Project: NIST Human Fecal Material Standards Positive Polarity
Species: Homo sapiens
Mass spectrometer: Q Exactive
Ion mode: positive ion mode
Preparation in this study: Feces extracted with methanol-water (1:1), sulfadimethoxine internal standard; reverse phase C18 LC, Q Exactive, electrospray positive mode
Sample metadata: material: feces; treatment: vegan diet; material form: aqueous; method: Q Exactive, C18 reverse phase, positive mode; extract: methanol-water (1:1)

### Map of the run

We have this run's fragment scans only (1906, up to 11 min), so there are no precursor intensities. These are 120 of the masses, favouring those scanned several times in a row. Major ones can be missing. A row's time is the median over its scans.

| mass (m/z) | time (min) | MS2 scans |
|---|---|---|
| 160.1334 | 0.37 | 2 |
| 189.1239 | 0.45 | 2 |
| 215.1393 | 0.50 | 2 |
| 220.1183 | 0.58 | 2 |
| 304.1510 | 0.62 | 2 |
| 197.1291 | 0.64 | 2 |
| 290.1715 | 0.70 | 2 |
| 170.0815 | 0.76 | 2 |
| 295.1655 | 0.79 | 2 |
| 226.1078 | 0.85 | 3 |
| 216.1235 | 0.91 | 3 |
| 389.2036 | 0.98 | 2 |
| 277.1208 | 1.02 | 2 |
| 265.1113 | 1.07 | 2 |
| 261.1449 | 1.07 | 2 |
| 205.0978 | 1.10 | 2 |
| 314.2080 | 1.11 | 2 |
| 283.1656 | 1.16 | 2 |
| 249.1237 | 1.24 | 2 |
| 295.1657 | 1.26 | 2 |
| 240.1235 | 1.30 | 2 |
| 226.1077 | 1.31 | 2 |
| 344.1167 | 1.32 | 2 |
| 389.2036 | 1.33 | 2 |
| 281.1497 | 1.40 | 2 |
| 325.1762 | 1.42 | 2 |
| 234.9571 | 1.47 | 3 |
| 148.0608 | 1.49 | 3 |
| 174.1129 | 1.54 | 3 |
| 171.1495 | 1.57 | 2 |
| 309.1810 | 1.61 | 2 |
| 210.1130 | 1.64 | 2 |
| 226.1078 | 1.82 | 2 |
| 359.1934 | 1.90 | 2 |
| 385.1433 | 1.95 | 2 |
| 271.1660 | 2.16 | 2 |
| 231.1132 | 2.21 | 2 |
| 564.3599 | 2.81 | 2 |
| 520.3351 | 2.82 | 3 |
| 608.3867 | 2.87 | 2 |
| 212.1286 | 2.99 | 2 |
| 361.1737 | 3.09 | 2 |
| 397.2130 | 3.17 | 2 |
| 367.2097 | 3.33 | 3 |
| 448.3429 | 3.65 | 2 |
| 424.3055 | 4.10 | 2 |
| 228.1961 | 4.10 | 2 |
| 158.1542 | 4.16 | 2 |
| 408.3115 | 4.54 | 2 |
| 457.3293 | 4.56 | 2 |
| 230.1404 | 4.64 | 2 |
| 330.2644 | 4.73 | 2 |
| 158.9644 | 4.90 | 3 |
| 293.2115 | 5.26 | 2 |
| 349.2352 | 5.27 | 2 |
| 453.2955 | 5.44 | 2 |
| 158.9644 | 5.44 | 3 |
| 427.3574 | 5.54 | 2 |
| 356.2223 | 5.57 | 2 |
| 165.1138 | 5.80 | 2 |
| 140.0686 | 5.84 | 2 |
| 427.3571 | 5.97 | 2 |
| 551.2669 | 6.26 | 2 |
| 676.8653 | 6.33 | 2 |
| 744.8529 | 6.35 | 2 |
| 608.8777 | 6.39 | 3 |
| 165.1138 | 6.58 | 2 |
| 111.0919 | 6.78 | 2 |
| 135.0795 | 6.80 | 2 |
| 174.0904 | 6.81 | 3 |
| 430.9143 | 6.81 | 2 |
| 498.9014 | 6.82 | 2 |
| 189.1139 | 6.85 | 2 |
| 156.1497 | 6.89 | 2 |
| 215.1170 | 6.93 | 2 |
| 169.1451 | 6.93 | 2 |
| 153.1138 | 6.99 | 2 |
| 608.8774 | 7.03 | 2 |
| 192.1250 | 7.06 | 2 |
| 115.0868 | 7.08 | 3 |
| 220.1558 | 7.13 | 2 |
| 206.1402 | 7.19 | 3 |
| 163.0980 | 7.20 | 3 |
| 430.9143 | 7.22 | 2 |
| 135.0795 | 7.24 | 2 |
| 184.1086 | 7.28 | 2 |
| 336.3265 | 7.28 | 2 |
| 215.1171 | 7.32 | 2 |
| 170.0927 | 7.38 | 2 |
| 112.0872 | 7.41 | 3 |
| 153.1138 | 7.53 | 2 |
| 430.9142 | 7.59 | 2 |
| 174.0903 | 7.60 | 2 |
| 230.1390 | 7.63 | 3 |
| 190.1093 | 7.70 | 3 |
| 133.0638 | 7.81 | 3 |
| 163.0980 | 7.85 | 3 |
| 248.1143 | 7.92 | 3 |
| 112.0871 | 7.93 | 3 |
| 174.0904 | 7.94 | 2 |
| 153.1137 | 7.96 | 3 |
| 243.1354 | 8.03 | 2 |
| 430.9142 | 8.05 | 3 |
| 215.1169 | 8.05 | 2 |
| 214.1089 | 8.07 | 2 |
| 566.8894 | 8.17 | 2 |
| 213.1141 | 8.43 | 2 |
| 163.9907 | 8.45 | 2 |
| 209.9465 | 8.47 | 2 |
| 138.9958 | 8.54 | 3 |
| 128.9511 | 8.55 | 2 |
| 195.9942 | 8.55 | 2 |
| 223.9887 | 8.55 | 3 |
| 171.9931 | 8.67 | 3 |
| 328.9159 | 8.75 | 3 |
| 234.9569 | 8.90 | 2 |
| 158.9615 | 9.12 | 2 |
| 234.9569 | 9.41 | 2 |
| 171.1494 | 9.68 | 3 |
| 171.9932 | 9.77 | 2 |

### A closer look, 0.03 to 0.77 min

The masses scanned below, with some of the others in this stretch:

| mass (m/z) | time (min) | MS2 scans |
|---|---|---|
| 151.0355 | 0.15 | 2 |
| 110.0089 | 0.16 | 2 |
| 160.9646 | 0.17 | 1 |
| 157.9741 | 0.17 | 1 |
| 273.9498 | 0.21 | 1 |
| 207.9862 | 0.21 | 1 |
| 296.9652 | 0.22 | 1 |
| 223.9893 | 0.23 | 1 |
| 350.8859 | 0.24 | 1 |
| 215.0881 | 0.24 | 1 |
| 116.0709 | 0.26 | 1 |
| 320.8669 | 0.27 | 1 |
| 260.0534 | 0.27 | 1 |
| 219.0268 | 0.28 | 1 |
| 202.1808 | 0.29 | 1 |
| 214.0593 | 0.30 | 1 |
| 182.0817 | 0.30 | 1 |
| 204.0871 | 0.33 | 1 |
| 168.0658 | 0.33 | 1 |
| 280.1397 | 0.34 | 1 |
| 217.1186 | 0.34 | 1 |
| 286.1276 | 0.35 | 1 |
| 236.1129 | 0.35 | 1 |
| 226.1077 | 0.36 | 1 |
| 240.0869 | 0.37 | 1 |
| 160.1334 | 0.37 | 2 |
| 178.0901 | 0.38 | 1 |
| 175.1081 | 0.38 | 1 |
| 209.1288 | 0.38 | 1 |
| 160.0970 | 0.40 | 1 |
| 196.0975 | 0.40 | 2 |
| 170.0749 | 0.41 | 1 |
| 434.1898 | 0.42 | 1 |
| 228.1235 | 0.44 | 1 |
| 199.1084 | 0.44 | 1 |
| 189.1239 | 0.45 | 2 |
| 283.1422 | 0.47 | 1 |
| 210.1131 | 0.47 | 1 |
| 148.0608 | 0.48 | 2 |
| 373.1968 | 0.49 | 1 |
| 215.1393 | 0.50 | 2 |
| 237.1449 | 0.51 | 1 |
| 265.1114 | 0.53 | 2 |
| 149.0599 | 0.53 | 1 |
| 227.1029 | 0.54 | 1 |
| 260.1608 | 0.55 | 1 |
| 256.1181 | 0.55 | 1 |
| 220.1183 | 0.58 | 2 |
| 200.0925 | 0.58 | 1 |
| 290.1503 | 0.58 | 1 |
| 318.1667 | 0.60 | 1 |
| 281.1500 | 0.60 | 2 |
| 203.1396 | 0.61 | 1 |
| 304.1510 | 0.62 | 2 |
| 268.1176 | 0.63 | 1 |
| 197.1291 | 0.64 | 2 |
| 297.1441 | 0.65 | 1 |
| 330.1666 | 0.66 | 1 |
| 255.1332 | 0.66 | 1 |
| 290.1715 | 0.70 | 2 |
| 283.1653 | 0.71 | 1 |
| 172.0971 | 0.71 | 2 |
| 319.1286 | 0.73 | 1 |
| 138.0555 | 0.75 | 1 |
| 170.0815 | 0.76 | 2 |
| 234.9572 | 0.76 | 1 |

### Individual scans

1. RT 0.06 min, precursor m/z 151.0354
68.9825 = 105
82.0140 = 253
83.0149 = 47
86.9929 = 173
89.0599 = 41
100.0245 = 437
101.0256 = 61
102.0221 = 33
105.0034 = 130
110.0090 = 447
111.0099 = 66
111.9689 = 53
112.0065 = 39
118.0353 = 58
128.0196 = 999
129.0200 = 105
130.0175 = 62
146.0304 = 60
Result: Likely magnesium adduct ion: MgC5H7N2O2+.

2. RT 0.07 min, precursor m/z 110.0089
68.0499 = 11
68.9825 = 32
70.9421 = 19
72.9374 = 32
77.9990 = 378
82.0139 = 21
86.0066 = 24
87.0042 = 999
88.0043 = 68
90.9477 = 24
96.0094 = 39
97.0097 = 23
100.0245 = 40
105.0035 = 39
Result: Likely magnesium adduct ion: MgC3H4NO2+.

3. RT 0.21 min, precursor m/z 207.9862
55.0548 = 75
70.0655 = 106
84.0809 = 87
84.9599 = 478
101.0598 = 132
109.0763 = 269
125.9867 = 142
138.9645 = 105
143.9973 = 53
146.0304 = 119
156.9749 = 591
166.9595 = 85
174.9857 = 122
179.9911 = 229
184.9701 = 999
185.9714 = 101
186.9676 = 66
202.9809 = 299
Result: Likely inorganic or metal-containing ion.

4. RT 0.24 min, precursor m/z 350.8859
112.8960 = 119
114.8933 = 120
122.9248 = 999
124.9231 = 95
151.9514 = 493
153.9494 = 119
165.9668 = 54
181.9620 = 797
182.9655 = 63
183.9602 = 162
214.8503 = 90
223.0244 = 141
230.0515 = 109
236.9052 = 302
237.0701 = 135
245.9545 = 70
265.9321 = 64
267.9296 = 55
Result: Likely inorganic or metal-containing ion.

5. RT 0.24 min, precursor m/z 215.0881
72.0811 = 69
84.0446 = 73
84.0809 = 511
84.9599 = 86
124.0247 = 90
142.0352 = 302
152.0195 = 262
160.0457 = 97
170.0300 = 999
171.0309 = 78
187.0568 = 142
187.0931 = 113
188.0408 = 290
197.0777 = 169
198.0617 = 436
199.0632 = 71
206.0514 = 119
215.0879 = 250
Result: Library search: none. No formula scored well. Neutral losses: NH3 to 198.0617, H2O to 197.0777, C2H4 to 187.0568, C2H7N to 170.0300.

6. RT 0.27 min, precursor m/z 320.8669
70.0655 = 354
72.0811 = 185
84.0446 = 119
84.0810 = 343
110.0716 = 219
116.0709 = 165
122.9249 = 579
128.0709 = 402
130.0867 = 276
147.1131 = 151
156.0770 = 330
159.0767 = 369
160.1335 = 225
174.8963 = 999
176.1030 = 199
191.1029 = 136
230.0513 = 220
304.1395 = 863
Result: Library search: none. No formula scored well. Low-mass fragments fit 116.0709 C5H10NO2+, 110.0716 C5H8N3+, 84.0810 C5H10N+, 84.0446 C4H6NO+, 72.0811 C4H10N+, 70.0655 C4H8N+. Often a marker: 110.0716 (histidine immonium), 84.0810 (lysine or pipecolate immonium), 70.0655 (proline immonium); isomers are possible.

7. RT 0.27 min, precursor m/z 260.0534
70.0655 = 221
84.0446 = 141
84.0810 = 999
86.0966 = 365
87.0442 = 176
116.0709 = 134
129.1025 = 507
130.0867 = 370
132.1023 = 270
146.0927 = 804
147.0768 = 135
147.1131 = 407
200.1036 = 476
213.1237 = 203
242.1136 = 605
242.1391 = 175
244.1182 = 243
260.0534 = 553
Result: Best ion formula, uncertain: C6H15NO8P+. This spectrum alone may not be enough to confirm it.

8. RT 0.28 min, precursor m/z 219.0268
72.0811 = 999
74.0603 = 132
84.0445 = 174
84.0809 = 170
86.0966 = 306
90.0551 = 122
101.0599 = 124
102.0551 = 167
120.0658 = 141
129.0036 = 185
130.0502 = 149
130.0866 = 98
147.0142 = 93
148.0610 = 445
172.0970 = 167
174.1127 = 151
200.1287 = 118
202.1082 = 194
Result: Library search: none. No formula scored well. Low-mass fragments fit 130.0502 C5H8NO3+, 102.0551 C4H8NO2+, 90.0551 C3H8NO2+, 84.0445 C4H6NO+, 74.0603 C3H8NO+. Often a marker: 84.0445 (glutamate or glutamine fragment); isomers are possible.

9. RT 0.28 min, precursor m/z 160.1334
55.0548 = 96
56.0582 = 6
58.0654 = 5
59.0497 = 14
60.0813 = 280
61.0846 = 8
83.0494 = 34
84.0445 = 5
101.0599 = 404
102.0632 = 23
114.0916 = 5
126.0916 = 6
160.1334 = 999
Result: Ion formula C8H18NO2+; adduct and structure open.
Annotated peaks:
m/z 55.0548 C4H7+
m/z 60.0813 C3H10N+
m/z 83.0494 C5H7O+
m/z 101.0599 C5H9O2+
m/z 160.1334 C8H18NO2+ (precursor)

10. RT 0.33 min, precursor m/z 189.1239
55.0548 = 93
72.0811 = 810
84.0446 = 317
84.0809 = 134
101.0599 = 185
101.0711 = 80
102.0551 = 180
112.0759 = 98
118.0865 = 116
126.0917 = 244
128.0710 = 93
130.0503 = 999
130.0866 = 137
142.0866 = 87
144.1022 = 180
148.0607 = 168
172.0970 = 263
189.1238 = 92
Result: Ion C8H17N2O3+, likely [M+H]+ of C8H16N2O3; structure open.
Annotated peaks:
m/z 55.0548 C4H7+
m/z 72.0811 C4H10N+
m/z 84.0446 C4H6NO+
m/z 84.0809 C5H10N+
m/z 101.0599 C5H9O2+
m/z 101.0711 C4H9N2O+
m/z 102.0551 C4H8NO2+
m/z 112.0759 C6H10NO+
m/z 118.0865 C5H12NO2+
m/z 126.0917 C7H12NO+
m/z 128.0710 C6H10NO2+
m/z 130.0503 C5H8NO3+
m/z 130.0866 C6H12NO2+
m/z 142.0866 C7H12NO2+
m/z 144.1022 C7H14NO2+
m/z 172.0970 C8H14NO3+
m/z 189.1238 C8H17N2O3+ (precursor)

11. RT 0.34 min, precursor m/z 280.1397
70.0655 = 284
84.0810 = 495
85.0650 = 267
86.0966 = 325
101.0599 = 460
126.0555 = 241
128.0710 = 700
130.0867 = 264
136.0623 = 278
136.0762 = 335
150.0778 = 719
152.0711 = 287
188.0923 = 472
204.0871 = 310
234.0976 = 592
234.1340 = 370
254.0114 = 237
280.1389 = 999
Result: Best ion formula, uncertain: C11H22NO7+.
Annotated peaks:
m/z 70.0655 C4H8N+
m/z 84.0810 C5H10N+
m/z 85.0650 C5H9O+
m/z 86.0966 C5H12N+
m/z 101.0599 C5H9O2+
m/z 126.0555 C6H8NO2+
m/z 128.0710 C6H10NO2+
m/z 130.0867 C6H12NO2+
m/z 136.0762 C8H10NO+
m/z 152.0711 C8H10NO2+
m/z 188.0923 C8H14NO4+
m/z 204.0871 C8H14NO5+
m/z 234.0976 C9H16NO6+
m/z 234.1340 C10H20NO5+
m/z 280.1389 C11H22NO7+ (precursor)
Chance of each structure for C11H21NO7 [M+H]+:
15% CC(C)C(NCC(=O)C(O)C(O)C(O)CO)C(=O)O
10% Fructosyl valine, CC(C)C(NC1(CO)OC(CO)C(O)C1O)C(=O)O
6% N-(1-Deoxy-1-fructosyl)valine, CC(C)C(NCC1(O)OC(CO)C(O)C1O)C(=O)O
69% something else

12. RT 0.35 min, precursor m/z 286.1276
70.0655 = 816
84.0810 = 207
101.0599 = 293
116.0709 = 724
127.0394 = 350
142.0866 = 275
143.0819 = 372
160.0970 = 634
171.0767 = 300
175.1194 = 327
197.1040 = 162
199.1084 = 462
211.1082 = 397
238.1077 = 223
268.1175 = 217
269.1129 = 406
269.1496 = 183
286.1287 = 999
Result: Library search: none. Candidate ion formulas, none certain: C12H17N5NaO2+ 0.08. Neutral losses: H2O to 268.1175. Low-mass fragments fit 160.0970 C7H14NO3+, 143.0819 C6H11N2O2+, 142.0866 C7H12NO2+, 127.0394 C6H7O3+, 116.0709 C5H10NO2+, 101.0599 C5H9O2+, 84.0810 C5H10N+, 70.0655 C4H8N+. Often a marker: 84.0810 (lysine or pipecolate immonium), 70.0655 (proline immonium); isomers are possible.

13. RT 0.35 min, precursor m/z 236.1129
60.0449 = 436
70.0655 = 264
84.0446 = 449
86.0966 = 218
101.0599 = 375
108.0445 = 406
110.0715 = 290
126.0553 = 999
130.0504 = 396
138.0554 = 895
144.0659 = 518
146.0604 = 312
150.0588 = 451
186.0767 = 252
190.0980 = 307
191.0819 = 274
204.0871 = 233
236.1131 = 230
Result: Tentatively Methyl 2-acetamido-2-deoxy-glucopyranoside, COC1OC(CO)C(O)C(O)C1NC(C)=O or a related isomer (C9H17NO6, [M+H]+). Likely class: Organooxygen compounds.
Annotated peaks:
m/z 60.0449 C2H6NO+
m/z 70.0655 C4H8N+
m/z 84.0446 C4H6NO+
m/z 86.0966 C5H12N+
m/z 101.0599 C5H9O2+
m/z 108.0445 C6H6NO+
m/z 126.0553 C6H8NO2+
m/z 130.0504 C5H8NO3+
m/z 138.0554 C7H8NO2+
m/z 144.0659 C6H10NO3+
m/z 146.0604 C9H8NO+
m/z 186.0767 C8H12NO4+
m/z 204.0871 C8H14NO5+
m/z 236.1131 C9H18NO6+ (precursor)
Chance of each structure for C9H17NO6 [M+H]+:
19% Methyl 2-acetamido-2-deoxy-glucopyranoside, COC1OC(CO)C(O)C(O)C1NC(C)=O
3% COC1C(O)C(CO)OC(O)C1NC(C)=O
78% something else

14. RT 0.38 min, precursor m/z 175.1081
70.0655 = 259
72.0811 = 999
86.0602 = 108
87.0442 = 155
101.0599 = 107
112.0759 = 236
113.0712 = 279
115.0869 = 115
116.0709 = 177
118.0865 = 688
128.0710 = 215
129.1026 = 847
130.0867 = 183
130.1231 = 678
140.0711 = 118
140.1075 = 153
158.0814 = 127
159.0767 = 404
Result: Likely Gly-Val, CC(C)C(NC(=O)CN)C(=O)O or a close isomer (C7H14N2O3, [M+H]+). Likely class: Carboxylic acids and derivatives.
Annotated peaks:
m/z 70.0655 C4H8N+
m/z 72.0811 C4H10N+
m/z 86.0602 C4H8NO+
m/z 87.0442 C4H7O2+
m/z 101.0599 C5H9O2+
m/z 112.0759 C6H10NO+
m/z 113.0712 C5H9N2O+
m/z 115.0869 C5H11N2O+
m/z 116.0709 C5H10NO2+
m/z 118.0865 C5H12NO2+
m/z 128.0710 C6H10NO2+
m/z 129.1026 C6H13N2O+
m/z 130.0867 C6H12NO2+
m/z 140.0711 C7H10NO2+
m/z 158.0814 C7H12NO3+
m/z 159.0767 C6H11N2O3+

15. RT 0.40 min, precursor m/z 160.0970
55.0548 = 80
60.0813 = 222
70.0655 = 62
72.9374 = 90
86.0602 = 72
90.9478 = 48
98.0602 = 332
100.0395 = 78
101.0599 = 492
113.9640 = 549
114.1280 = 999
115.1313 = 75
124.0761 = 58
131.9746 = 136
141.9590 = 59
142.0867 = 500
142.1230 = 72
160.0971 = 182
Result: Ion C7H14NO3+, likely [M+H]+ of C7H13NO3; structure open.

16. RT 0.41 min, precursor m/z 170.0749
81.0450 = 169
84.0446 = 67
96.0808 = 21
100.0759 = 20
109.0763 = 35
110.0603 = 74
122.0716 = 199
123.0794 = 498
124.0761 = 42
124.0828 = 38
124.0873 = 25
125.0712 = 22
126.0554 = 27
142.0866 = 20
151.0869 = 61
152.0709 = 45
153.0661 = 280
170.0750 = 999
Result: [M+H]+ of C7H11N3S, probably 2-methyl-5-(methylsulfanylmethyl)pyrimidin-4-amine, CSCc1cnc(C)nc1N.
Annotated peaks:
m/z 81.0450 C4H5N2+
m/z 96.0808 C6H10N+
m/z 109.0763 C6H9N2+
m/z 122.0716 C6H8N3+
m/z 123.0794 C6H9N3+•
m/z 124.0873 C6H10N3+
m/z 170.0750 C7H12N3S+ (precursor)
Chance of each structure for C7H11N3S [M+H]+:
73% 2-methyl-5-(methylsulfanylmethyl)pyrimidin-4-amine, CSCc1cnc(C)nc1N
27% something else

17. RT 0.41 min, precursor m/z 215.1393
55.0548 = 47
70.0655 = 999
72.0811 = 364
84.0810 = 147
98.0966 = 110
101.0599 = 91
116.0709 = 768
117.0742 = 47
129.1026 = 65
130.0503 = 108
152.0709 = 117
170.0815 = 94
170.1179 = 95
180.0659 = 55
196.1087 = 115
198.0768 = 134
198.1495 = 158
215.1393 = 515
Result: Ion C10H19N2O3+, likely [M+H]+ of C10H18N2O3; structure open.
Annotated peaks:
m/z 55.0548 C4H7+
m/z 70.0655 C4H8N+
m/z 72.0811 C4H10N+
m/z 84.0810 C5H10N+
m/z 98.0966 C6H12N+
m/z 101.0599 C5H9O2+
m/z 116.0709 C5H10NO2+
m/z 129.1026 C6H13N2O+
m/z 130.0503 C5H8NO3+
m/z 152.0709 C8H10NO2+
m/z 170.0815 C8H12NO3+
m/z 170.1179 C9H16NO2+
m/z 215.1393 C10H19N2O3+ (precursor)

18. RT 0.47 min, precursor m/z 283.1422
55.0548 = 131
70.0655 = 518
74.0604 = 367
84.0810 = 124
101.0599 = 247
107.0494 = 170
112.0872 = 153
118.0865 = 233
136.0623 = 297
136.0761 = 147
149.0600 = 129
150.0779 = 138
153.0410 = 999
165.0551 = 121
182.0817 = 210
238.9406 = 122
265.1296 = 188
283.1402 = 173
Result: Ion C12H19N4O4+, likely [M+H]+ of C12H18N4O4; structure open.
Annotated peaks:
m/z 55.0548 C4H7+
m/z 70.0655 C4H8N+
m/z 74.0604 C3H8NO+
m/z 84.0810 C5H10N+
m/z 101.0599 C5H9O2+
m/z 107.0494 C7H7O+
m/z 112.0872 C5H10N3+
m/z 118.0865 C5H12NO2+
m/z 136.0761 C8H10NO+
m/z 149.0600 C9H9O2+
m/z 153.0410 C5H5N4O2+
m/z 165.0551 C9H9O3+
m/z 182.0817 C9H12NO3+
m/z 265.1296 C12H17N4O3+
m/z 283.1402 C12H19N4O4+ (precursor)

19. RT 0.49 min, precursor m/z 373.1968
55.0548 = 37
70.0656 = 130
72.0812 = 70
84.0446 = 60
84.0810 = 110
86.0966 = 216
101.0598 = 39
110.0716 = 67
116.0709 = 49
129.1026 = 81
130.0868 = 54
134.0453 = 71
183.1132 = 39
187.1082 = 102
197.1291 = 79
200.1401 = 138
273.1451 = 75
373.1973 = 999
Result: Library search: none. No formula scored well. Low-mass fragments fit 130.0868 C6H12NO2+, 129.1026 C6H13N2O+, 116.0709 C5H10NO2+, 110.0716 C5H8N3+, 101.0598 C5H9O2+, 86.0966 C5H12N+, 84.0810 C5H10N+, 84.0446 C4H6NO+, 72.0812 C4H10N+, 70.0656 C4H8N+, 55.0548 C4H7+. Often a marker: 110.0716 (histidine immonium), 86.0966 (leucine or isoleucine immonium), 84.0810 (lysine or pipecolate immonium); isomers are possible.

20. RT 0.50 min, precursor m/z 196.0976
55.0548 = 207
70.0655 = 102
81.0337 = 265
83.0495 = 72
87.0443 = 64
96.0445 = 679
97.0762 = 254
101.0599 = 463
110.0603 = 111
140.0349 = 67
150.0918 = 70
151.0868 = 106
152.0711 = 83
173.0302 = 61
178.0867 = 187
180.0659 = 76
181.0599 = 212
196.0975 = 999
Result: Ion C10H14NO3+, likely [M+H]+ of C10H13NO3; structure open.
Annotated peaks:
m/z 55.0548 C4H7+
m/z 70.0655 C4H8N+
m/z 81.0337 C5H5O+
m/z 83.0495 C5H7O+
m/z 87.0443 C4H7O2+
m/z 96.0445 C5H6NO+
m/z 101.0599 C5H9O2+
m/z 110.0603 C6H8NO+
m/z 140.0349 C6H6NO3+
m/z 150.0918 C9H12NO+
m/z 152.0711 C8H10NO2+
m/z 178.0867 C10H12NO2+
m/z 180.0659 C9H10NO3+
m/z 196.0975 C10H14NO3+ (precursor)

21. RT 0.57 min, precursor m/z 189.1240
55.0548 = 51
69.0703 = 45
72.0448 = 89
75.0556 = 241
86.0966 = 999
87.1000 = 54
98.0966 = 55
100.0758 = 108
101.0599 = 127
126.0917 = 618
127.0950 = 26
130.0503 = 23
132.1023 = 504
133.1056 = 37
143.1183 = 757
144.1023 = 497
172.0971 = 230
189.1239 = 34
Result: Ion C8H17N2O3+, likely [M+H]+ of C8H16N2O3; structure open.
Annotated peaks:
m/z 55.0548 C4H7+
m/z 69.0703 C5H9+
m/z 72.0448 C3H6NO+
m/z 75.0556 C2H7N2O+
m/z 86.0966 C5H12N+
m/z 98.0966 C6H12N+
m/z 100.0758 C5H10NO+
m/z 101.0599 C5H9O2+
m/z 126.0917 C7H12NO+
m/z 132.1023 C6H14NO2+
m/z 143.1183 C7H15N2O+
m/z 144.1023 C7H14NO2+
m/z 172.0971 C8H14NO3+
m/z 189.1239 C8H17N2O3+ (precursor)
Chance of each structure for C8H16N2O3 [M+H]+:
21% Gly-Ile, CCC(C)C(NC(=O)CN)C(=O)O
4% Gly-Leu, CC(C)CC(NC(=O)CN)C(=O)O
75% something else

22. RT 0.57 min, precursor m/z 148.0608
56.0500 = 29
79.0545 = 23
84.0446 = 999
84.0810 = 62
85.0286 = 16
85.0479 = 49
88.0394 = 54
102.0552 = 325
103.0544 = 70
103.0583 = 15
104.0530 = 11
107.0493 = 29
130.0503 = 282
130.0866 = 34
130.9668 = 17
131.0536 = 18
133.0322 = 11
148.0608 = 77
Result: Putatively glutamic acid (C5H9NO4, [M+H]+): NC(CCC(=O)O)C(=O)O.
Annotated peaks:
m/z 56.0500 C3H6N+
m/z 84.0446 C4H6NO+
m/z 85.0286 C4H5O2+
m/z 102.0552 C4H8NO2+
m/z 130.0503 C5H8NO3+
m/z 148.0608 C5H10NO4+ (precursor)

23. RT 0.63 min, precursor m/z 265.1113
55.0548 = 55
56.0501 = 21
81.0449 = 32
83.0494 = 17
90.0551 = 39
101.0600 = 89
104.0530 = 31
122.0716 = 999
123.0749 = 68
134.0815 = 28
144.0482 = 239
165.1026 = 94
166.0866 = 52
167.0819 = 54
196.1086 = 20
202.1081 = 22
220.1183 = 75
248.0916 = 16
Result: Ion formula C12H17N4OS+; adduct and structure open.
Annotated peaks:
m/z 55.0548 C4H7+
m/z 122.0716 C6H8N3+
m/z 144.0482 C6H10NOS+
m/z 165.1026 C9H13N2O+

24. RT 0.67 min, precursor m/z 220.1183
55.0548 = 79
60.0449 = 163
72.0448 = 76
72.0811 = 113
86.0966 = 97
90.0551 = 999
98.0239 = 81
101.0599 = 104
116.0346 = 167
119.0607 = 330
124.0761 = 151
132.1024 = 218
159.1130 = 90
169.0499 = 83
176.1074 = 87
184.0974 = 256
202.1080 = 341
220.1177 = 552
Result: [M+H]+ of C9H17NO5, probably pantothenic acid, CC(C)(CO)C(O)C(=O)NCCC(=O)O. This scan alone may not settle the call.
Annotated peaks:
m/z 55.0548 C4H7+
m/z 60.0449 C2H6NO+
m/z 72.0448 C3H6NO+
m/z 72.0811 C4H10N+
m/z 86.0966 C5H12N+
m/z 90.0551 C3H8NO2+
m/z 98.0239 C4H4NO2+
m/z 101.0599 C5H9O2+
m/z 116.0346 C4H6NO3+
m/z 124.0761 C7H10NO+
m/z 132.1024 C6H14NO2+
m/z 184.0974 C9H14NO3+
m/z 202.1080 C9H16NO4+
m/z 220.1177 C9H18NO5+ (precursor)
Chance of each structure for C9H17NO5 [M+H]+:
73% pantothenic acid, CC(C)(CO)C(O)C(=O)NCCC(=O)O
7% CC(C)(CO)C(O)C(=O)OCCC(N)=O
20% something else

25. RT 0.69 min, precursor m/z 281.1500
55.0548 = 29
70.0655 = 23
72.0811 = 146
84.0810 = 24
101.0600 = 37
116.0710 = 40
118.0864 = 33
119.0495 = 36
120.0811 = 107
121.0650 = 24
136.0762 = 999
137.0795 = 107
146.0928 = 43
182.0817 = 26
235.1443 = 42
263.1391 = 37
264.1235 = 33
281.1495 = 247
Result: C14H20N2O4, [M+H]+: Tyrosyl-Valine or an isomer (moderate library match). C(NC(=O)C(N)Cc1ccc(O)cc1)(C(=O)O)C(C)C.
Annotated peaks:
m/z 70.0655 C4H8N+
m/z 72.0811 C4H10N+
m/z 116.0710 C5H10NO2+
m/z 118.0864 C5H12NO2+
m/z 119.0495 C8H7O+
m/z 121.0650 C8H9O+
m/z 136.0762 C8H10NO+
m/z 182.0817 C9H12NO3+
m/z 235.1443 C13H19N2O2+
m/z 264.1235 C14H18NO4+
m/z 281.1495 C14H21N2O4+ (precursor)

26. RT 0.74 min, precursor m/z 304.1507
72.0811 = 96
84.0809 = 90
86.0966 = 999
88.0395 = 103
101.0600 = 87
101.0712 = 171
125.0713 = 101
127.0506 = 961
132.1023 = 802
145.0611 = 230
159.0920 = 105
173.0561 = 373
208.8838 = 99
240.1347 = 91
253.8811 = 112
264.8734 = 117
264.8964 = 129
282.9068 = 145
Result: Ion C12H22N3O6+, likely [M+H]+ of C12H21N3O6; structure open.
Annotated peaks:
m/z 72.0811 C4H10N+
m/z 84.0809 C5H10N+
m/z 86.0966 C5H12N+
m/z 88.0395 C3H6NO2+
m/z 101.0600 C5H9O2+
m/z 101.0712 C4H9N2O+
m/z 125.0713 C6H9N2O+
m/z 127.0506 C5H7N2O2+
m/z 132.1023 C6H14NO2+
m/z 145.0611 C5H9N2O3+
m/z 159.0920 C10H11N2+
m/z 173.0561 C6H9N2O4+
m/z 240.1347 C11H18N3O3+
Chance of each structure for C12H21N3O6 [M+H]+:
11% Gly-Asp-Leu, CC(C)CC(NC(=O)C(CC(=O)O)NC(=O)CN)C(=O)O
11% Gly-Asp-Ile, CCC(C)C(NC(=O)C(CC(=O)O)NC(=O)CN)C(=O)O
78% something else

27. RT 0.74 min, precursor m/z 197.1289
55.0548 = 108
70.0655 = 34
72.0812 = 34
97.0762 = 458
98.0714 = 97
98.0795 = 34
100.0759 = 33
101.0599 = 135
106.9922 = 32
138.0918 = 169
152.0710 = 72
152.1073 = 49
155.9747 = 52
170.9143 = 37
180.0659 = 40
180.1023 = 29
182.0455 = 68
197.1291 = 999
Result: Best ion formula, uncertain: C10H17N2O2+. This scan alone may not settle the call.
Annotated peaks:
m/z 55.0548 C4H7+
m/z 70.0655 C4H8N+
m/z 72.0812 C4H10N+
m/z 97.0762 C5H9N2+
m/z 100.0759 C5H10NO+
m/z 101.0599 C5H9O2+
m/z 138.0918 C8H12NO+
m/z 152.0710 C8H10NO2+
m/z 152.1073 C9H14NO+
m/z 180.1023 C10H14NO2+
m/z 197.1291 C10H17N2O2+ (precursor)
Chance of each structure for C10H13NO2 [M+NH4]+:
11% Salsolinol, CC1NCCc2cc(O)c(O)cc21
89% something else

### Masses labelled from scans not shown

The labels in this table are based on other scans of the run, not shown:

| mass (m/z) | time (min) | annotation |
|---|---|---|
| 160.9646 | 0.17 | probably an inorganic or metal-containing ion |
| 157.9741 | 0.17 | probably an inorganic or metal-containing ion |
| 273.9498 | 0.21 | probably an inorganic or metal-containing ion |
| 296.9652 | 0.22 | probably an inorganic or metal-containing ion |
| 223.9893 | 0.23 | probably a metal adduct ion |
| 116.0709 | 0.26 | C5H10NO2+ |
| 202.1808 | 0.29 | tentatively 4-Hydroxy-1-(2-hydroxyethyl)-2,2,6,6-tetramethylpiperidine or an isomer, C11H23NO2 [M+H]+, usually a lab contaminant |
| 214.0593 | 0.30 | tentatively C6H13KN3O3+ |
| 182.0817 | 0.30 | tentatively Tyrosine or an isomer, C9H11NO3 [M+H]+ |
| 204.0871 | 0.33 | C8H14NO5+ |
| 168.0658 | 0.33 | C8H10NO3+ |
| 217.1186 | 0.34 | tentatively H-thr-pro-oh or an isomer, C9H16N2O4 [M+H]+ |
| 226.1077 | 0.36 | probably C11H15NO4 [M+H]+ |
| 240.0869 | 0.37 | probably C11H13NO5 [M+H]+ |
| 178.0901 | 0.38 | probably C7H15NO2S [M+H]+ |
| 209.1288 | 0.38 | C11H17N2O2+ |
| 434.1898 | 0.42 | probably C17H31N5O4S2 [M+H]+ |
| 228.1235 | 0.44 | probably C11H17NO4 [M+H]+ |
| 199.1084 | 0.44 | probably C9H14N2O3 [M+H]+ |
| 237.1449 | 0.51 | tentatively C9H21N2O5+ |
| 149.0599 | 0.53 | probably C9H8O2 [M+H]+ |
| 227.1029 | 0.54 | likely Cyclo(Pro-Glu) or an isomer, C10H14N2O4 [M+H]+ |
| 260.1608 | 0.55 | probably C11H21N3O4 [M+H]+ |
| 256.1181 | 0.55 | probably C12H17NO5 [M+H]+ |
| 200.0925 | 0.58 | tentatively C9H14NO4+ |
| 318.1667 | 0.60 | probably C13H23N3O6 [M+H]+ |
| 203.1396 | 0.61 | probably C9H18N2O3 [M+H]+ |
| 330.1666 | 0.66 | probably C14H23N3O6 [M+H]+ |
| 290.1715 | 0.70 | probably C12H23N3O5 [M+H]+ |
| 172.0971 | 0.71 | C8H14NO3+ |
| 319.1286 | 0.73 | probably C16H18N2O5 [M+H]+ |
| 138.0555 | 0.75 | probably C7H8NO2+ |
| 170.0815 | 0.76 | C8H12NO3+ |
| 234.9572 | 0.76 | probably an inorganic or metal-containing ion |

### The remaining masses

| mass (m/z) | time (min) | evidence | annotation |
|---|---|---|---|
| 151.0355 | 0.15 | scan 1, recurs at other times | probably a magnesium adduct ion (perhaps background, or a peak's tail) |
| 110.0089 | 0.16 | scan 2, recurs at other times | probably a magnesium adduct ion (perhaps background, or a peak's tail) |
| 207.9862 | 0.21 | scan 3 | probably an inorganic or metal-containing ion |
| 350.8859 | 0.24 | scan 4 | probably an inorganic or metal-containing ion |
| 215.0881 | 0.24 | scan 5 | unassigned |
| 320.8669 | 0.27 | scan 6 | unassigned |
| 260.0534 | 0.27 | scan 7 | tentatively C6H15NO8P+ |
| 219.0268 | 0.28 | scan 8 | unassigned |
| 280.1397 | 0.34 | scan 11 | tentatively C11H22NO7+ |
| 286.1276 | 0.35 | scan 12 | unassigned |
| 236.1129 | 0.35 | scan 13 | tentatively Methyl 2-acetamido-2-deoxy-glucopyranoside or an isomer, C9H17NO6 [M+H]+ |
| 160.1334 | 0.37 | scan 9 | C8H18NO2+ |
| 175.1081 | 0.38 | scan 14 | likely Gly-Val or an isomer, C7H14N2O3 [M+H]+ |
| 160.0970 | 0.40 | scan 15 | probably C7H13NO3 [M+H]+ |
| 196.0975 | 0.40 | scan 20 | probably C10H13NO3 [M+H]+ |
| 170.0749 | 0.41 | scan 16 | likely 2-methyl-5-(methylsulfanylmethyl)pyrimidin-4-amine, C7H11N3S [M+H]+ |
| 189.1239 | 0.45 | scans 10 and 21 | probably C8H16N2O3 [M+H]+ |
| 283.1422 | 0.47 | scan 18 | probably C12H18N4O4 [M+H]+ |
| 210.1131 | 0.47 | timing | probably [M+H-H2O]+ of the molecule that gives 228.1235 (C11H17NO4) |
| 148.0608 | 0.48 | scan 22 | putatively glutamic acid, C5H9NO4 [M+H]+ |
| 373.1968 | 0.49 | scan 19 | unassigned |
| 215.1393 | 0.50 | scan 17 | probably C10H18N2O3 [M+H]+ |
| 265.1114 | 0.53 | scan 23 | C12H17N4OS+ |
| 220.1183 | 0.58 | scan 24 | likely pantothenic acid, C9H17NO5 [M+H]+ |
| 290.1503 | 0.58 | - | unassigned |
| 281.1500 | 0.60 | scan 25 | tentatively Tyrosyl-Valine or an isomer, C14H20N2O4 [M+H]+ |
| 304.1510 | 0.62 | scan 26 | probably C12H21N3O6 [M+H]+ |
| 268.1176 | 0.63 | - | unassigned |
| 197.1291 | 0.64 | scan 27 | tentatively C10H17N2O2+ |
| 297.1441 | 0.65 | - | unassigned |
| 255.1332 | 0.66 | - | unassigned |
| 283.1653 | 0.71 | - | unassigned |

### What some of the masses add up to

- At 0.44 min, 2 masses probably come from one molecule, C11H17NO4: 228.1235 [M+H]+ and 210.1131 [M+H-H2O]+.